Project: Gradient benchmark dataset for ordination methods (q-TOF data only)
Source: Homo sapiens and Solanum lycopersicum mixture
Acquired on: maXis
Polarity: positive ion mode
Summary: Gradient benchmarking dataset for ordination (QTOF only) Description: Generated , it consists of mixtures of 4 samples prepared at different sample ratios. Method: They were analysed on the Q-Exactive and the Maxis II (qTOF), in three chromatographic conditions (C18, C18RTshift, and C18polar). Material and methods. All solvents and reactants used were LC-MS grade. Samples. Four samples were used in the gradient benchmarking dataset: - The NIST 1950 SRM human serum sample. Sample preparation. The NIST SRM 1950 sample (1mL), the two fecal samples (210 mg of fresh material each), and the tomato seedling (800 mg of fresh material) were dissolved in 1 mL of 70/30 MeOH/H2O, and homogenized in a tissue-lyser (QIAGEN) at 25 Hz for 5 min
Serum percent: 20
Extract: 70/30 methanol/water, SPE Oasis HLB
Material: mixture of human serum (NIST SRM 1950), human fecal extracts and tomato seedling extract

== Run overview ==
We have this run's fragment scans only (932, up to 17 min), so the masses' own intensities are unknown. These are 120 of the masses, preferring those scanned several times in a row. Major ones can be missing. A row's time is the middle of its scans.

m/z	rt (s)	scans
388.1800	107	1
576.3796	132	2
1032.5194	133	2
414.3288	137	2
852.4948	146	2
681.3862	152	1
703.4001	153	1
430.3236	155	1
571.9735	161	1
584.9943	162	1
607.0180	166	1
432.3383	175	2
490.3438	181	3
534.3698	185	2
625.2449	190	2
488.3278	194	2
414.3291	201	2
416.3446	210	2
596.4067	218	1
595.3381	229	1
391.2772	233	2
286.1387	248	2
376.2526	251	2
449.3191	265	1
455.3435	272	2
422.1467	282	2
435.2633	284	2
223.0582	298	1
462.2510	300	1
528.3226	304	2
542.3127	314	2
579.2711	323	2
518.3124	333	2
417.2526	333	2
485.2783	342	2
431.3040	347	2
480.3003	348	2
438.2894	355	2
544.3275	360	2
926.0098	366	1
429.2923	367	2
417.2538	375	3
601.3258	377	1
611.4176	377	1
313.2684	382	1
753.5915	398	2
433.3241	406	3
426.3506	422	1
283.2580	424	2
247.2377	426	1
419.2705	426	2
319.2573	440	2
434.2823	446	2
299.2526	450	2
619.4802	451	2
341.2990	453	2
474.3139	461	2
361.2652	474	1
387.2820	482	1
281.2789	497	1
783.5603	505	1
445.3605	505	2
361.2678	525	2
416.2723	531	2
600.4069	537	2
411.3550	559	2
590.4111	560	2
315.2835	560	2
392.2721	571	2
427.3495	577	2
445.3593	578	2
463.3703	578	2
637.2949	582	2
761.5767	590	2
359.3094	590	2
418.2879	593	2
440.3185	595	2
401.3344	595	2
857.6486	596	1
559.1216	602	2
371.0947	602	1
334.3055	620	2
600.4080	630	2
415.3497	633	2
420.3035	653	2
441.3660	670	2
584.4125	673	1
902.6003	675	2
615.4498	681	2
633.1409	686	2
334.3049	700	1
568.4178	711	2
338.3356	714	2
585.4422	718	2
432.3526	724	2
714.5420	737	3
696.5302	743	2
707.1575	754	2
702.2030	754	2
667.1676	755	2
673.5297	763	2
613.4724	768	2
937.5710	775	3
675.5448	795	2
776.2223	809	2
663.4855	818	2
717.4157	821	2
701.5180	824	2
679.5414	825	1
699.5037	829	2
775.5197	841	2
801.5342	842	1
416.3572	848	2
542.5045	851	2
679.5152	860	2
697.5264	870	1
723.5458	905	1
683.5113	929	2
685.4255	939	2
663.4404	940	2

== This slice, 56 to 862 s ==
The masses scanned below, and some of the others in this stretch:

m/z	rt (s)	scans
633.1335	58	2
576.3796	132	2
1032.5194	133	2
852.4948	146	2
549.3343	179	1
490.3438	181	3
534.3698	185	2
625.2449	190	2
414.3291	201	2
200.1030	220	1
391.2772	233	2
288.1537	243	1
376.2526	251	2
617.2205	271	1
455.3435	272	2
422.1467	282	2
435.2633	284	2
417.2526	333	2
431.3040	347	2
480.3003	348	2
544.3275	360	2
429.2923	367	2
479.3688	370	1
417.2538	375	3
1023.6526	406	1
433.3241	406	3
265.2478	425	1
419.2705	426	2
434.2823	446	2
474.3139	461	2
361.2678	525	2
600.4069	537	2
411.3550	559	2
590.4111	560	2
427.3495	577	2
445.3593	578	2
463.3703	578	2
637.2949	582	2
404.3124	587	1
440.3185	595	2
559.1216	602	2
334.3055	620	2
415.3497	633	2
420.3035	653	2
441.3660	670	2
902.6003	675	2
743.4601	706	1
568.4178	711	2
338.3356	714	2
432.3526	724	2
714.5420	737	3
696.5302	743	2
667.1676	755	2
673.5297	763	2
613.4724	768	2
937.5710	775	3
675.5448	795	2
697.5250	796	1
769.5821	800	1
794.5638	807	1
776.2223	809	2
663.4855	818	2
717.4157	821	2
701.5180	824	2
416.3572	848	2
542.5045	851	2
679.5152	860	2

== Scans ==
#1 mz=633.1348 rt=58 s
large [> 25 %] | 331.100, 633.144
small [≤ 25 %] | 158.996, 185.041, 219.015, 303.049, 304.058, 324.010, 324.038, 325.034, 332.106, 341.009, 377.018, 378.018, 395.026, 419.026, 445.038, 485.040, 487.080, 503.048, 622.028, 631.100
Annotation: Tentatively RUTIN, CC1OC(OCC2OC(Oc3c(-c4ccc(O)c(O)c4)oc4cc(O)cc(O)c4c3=O)C(O)C(O)C2O)C(O)C(O)C1O or a related isomer (C27H30O16, [M+Na]+).
Peaks:
633.144 C27H30NaO16+ precursor
503.048 C20H16NaO14+
487.080 C21H20NaO12+
219.015 C7H7O8+
185.041 C6H10NaO5+

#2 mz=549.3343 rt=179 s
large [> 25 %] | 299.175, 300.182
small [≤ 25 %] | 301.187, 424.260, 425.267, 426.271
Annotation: Best ion formula, uncertain: C32H43N4O4+. What was isolated is the M+2 isotope of that ion.

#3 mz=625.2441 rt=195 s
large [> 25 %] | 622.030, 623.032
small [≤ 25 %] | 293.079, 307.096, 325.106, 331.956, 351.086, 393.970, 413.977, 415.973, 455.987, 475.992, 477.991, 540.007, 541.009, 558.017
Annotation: Best ion formula, uncertain: C30H41O14+. A better scan would help confirm this. Much of the strong signal is not assigned to this ion.

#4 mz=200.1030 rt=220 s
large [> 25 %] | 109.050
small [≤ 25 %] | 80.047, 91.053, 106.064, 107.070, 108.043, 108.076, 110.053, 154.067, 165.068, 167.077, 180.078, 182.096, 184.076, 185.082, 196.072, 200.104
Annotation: Best ion formula, uncertain: C8H14N3O3+. A better scan would help confirm this.
Peaks:
200.104 C8H14N3O3+ precursor
108.043 C6H6NO+ (C2H8N2O2 lost)
107.070 C4H11O3+ (C4H3N3 lost)
106.064 C7H8N+ (CH6N2O3 lost)

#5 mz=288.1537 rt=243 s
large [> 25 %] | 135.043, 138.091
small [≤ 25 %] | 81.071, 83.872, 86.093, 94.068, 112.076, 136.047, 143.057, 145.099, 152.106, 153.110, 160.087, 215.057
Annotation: Best ion formula, uncertain: C15H23NNaO3+.
Peaks:
138.091 C8H12NO+
81.071 C6H9+

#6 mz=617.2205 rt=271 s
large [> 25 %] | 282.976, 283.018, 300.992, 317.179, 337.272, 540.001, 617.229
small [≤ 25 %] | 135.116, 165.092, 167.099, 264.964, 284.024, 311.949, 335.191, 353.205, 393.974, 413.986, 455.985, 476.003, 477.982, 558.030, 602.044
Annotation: Best ion formula, uncertain: C35H34N2NaO7+. This ion alone may not settle the call. Much of the strong signal is not assigned to this ion.

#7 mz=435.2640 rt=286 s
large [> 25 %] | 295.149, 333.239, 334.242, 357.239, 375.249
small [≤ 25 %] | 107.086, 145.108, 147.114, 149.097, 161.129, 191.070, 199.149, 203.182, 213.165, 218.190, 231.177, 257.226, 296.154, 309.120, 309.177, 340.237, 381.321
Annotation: Best ion formula, uncertain: C27H40KO2+. This ion alone may not settle the call.

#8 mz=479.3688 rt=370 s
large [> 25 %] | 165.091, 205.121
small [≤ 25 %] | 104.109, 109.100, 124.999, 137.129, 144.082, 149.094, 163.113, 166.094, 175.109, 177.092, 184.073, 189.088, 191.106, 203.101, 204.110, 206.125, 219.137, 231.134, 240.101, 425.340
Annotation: Likely formula C29H50O5 ([M+H]+, ion C29H51O5+). Likely class: Prenol lipids. A better scan would help confirm this.
Possible structures for C29H50O5 [M+H]+ (probability):
0.24 Cc1c(C)c2c(c(C)c1O)CCC(C)(CCCC(C)CCCC(C)(O)CCC(O)C(C)(C)O)O2
0.08 Cc1c(C)c2c(c(C)c1O)CCC(C)(CCCC(CO)CCCC(CO)CCCC(C)CO)O2
0.06 CCC(O)C(O)CCC(C)(O)CCCC(C)CCCC1(C)CCc2c(C)c(O)c(C)c(C)c2O1
0.62 other
Peaks:
425.340 C29H45O2+ (3 H2O lost)
219.137 C14H19O2+
205.121 C13H17O2+
191.106 C12H15O2+
177.092 C11H13O2+
165.091 C10H13O2+
163.113 C11H15O+
149.094 C10H13O+
109.100 C8H13+

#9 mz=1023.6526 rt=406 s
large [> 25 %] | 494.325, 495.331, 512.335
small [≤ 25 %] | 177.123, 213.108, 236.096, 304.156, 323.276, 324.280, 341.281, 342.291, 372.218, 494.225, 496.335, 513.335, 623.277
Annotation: Best ion formula, uncertain: C62H91N2O10+.
Possible structures for C31H45NO5 [2M+H]+ (probability):
0.19 CC(CCC(=O)Nc1ccc(O)c(C(=O)O)c1)C1CCC2C3CCC4CC(O)CCC4(C)C3CCC12C (in silico)
0.81 other
Peaks:
494.325 C31H44NO4+
323.276 C24H35+

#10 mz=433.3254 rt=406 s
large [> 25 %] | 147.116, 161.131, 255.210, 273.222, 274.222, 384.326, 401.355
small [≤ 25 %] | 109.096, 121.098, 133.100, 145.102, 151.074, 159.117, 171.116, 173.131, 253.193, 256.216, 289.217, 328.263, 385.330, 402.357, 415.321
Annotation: Best ion formula, uncertain: C27H45O4+.
Peaks:
415.321 C27H43O3+ (H2O lost)
289.217 C19H29O2+
273.222 C19H29O+
255.210 C19H27+
173.131 C13H17+
171.116 C13H15+
161.131 C12H17+
159.117 C12H15+
151.074 C9H11O2+
147.116 C11H15+
145.102 C11H13+
133.100 C10H13+

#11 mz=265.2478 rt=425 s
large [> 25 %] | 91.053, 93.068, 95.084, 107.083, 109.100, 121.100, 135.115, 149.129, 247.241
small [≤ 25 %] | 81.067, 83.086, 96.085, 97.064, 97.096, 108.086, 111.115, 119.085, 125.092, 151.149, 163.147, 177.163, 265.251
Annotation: Best ion formula, uncertain: C16H34NaO+. This ion alone may not settle the call.
Peaks:
265.251 C16H34NaO+ precursor
125.092 C6H14NaO+
111.115 C8H15+
83.086 C6H11+

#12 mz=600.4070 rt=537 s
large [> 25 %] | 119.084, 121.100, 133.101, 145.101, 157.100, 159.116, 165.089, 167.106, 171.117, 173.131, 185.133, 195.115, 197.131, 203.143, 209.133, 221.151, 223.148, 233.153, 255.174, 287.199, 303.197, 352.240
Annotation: A weak lead: LPC 24:4, C32H58NO7P, [M+H]+. A better scan would help confirm this.
Peaks:
303.197 C19H27O3+
287.199 C19H27O2+
233.153 C15H21O2+
221.151 C14H21O2+
209.133 C16H17+
203.143 C14H19O+
185.133 C14H17+
173.131 C13H17+
171.117 C13H15+
167.106 C10H15O2+
165.089 C10H13O2+
159.116 C12H15+
157.100 C12H13+
145.101 C11H13+
133.101 C10H13+
121.100 C9H13+
119.084 C9H11+

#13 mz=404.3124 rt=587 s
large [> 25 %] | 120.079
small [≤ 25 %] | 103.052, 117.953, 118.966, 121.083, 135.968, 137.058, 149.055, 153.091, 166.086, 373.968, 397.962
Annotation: Likely Phe-C16:0, CCCCCCCCCCCCCCCC(=O)NC(Cc1ccccc1)C(=O)O or a close isomer (C25H41NO3, [M+H]+). Likely class: Carboxylic acids and derivatives.
Peaks:
166.086 C9H12NO2+
153.091 C9H13O2+
137.058 C8H9O2+

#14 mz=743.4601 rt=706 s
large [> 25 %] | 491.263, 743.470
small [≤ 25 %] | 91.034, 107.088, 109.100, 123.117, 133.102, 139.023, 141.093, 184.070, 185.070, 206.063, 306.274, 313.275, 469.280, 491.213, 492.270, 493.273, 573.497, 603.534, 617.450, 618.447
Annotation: Best ion formula, uncertain: C38H68N2O10P+. A better scan would help confirm this.

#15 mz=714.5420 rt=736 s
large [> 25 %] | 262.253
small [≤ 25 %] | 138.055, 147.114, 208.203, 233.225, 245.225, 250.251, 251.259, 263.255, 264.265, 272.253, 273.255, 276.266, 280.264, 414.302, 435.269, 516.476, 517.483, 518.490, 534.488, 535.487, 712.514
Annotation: Likely formula C40H75NO9 ([M+H]+, ion C40H76NO9+).
Peaks:
535.487 C38H63O+
534.488 C34H64NO3+
518.490 C34H64NO2+
516.476 C34H62NO2+
280.264 C18H34NO+
276.266 C19H34N+
262.253 C18H32N+
250.251 C17H32N+
245.225 C18H29+
233.225 C17H29+

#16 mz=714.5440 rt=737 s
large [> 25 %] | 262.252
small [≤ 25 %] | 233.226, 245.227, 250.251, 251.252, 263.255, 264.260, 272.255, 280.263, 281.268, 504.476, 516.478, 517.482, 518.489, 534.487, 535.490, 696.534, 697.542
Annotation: Likely formula C40H75NO9 ([M+H]+, ion C40H76NO9+).
Peaks:
534.487 C34H64NO3+
516.478 C34H62NO2+
504.476 C33H62NO2+
280.263 C18H34NO+
272.255 C16H34NO2+
262.252 C18H32N+
250.251 C17H32N+
245.227 C18H29+

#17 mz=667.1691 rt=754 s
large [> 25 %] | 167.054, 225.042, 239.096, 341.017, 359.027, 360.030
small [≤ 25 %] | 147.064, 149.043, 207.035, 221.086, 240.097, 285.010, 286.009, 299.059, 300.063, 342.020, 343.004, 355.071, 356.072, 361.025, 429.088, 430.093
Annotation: Reads as siloxane background ion.

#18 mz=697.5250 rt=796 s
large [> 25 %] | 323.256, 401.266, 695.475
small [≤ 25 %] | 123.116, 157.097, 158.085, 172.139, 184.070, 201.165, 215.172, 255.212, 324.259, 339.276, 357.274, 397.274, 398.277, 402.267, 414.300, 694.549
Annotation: Best ion formula, uncertain: C40H73O9+. This ion alone may not settle the call.

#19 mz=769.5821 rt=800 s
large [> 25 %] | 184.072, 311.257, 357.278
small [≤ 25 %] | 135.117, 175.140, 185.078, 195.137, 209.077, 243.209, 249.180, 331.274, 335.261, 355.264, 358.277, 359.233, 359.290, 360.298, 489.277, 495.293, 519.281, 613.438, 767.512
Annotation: A weak lead: SM 38:4;O3, C43H81N2O7P, [M+H]+.
Peaks:
613.438 C33H62N2O6P+
489.277 C23H42N2O7P+
358.277 C23H36NO2+
249.180 C11H25N2O4+
195.137 C12H19O2+
184.072 C5H15NO4P+
135.117 C10H15+

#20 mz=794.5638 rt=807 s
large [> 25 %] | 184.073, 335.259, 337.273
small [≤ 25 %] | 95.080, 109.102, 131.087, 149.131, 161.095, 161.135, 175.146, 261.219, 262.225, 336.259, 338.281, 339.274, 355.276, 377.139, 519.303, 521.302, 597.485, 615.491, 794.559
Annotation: Best ion formula, uncertain: C45H81NO8P+.
Peaks:
521.302 C29H46O6P+
519.303 C26H48O8P+
337.273 C21H37O3+
335.259 C21H35O3+
261.219 C18H29O+
184.073 C5H15NO4P+
161.095 C11H13O+
149.131 C11H17+
131.087 C10H11+
109.102 C8H13+

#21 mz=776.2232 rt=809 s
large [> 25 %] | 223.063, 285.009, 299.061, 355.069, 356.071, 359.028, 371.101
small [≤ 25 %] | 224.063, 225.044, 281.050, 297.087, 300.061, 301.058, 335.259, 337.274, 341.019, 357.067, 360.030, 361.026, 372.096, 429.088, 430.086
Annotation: Reads as siloxane background ion.

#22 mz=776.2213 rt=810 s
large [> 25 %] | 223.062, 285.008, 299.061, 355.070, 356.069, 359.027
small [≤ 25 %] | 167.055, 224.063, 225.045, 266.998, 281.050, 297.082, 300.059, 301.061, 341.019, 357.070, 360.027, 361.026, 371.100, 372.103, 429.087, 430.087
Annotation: Reads as siloxane background ion.

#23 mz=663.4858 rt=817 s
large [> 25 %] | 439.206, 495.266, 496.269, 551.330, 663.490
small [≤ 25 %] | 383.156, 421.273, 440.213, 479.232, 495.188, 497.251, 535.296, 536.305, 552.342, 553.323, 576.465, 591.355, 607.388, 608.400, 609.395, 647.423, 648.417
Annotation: Best ion formula, uncertain: C36H68N2NaO7+. A better scan would help confirm this. Much of the strong signal is not assigned to this ion.

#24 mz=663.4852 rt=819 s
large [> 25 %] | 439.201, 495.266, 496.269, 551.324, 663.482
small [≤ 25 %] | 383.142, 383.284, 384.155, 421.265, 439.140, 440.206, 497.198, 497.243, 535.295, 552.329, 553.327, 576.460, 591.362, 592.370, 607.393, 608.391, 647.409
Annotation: Best ion formula, uncertain: C36H68N2NaO7+. A better scan would help confirm this. Much of the strong signal is not assigned to this ion.

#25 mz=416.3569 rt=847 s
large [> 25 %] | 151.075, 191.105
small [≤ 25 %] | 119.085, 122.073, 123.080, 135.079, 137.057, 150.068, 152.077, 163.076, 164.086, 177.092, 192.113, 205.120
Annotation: Best ion formula, uncertain: C27H46NO2+. A better scan would help confirm this.
Peaks:
191.105 C12H15O2+
177.092 C11H13O2+
151.075 C9H11O2+
135.079 C9H11O+
119.085 C9H11+

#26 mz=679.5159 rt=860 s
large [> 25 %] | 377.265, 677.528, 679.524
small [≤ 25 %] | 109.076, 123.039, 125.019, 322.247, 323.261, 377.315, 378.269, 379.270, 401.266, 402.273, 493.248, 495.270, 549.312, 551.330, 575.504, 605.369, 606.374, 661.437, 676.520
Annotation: Best ion formula, uncertain: C40H71O8+. This ion alone may not settle the call.

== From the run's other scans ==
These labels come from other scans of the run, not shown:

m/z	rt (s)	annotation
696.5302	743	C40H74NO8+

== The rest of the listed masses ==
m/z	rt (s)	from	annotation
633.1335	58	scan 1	tentatively RUTIN or an isomer, C27H30O16 [M+Na]+
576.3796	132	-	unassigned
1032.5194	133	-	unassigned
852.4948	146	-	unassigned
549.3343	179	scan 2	perhaps an isotope peak of C32H43N4O4+
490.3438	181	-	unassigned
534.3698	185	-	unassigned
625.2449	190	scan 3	tentatively C30H41O14+ (the spectrum may be mixed)
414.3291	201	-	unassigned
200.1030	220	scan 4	tentatively C8H14N3O3+
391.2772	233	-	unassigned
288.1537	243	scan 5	tentatively C15H23NNaO3+
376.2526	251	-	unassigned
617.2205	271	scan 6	tentatively C35H34N2NaO7+ (the spectrum may be mixed)
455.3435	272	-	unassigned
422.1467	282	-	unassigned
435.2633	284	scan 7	tentatively C27H40KO2+
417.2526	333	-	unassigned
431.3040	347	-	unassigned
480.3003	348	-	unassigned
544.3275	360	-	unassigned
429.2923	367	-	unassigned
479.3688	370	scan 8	probably C29H50O5 [M+H]+
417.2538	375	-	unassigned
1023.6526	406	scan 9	tentatively C62H91N2O10+
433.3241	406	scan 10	tentatively C27H45O4+
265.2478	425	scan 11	tentatively C16H34NaO+
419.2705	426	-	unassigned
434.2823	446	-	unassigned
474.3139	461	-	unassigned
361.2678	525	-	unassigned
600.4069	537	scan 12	tentatively LPC 24:4, C32H58NO7P [M+H]+
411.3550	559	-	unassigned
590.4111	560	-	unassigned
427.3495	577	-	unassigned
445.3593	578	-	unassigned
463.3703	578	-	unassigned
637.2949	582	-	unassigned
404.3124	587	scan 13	likely Phe-C16:0 or an isomer, C25H41NO3 [M+H]+
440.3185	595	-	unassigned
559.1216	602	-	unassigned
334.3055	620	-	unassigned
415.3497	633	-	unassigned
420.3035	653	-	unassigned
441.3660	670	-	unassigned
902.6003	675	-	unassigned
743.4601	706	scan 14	tentatively C38H68N2O10P+
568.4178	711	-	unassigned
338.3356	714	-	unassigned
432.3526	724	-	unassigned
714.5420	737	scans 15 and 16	probably C40H75NO9 [M+H]+
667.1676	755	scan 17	probably a siloxane background ion
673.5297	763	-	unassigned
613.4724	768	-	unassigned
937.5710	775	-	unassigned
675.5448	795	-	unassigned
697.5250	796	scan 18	tentatively C40H73O9+
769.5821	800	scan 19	tentatively SM 38:4;O3, C43H81N2O7P [M+H]+
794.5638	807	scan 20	tentatively C45H81NO8P+
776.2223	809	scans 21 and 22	probably a siloxane background ion
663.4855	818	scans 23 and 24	tentatively C36H68N2NaO7+ (the spectrum may be mixed)
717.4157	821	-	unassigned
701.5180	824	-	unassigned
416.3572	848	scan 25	tentatively C27H46NO2+
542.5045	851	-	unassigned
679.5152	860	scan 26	tentatively C40H71O8+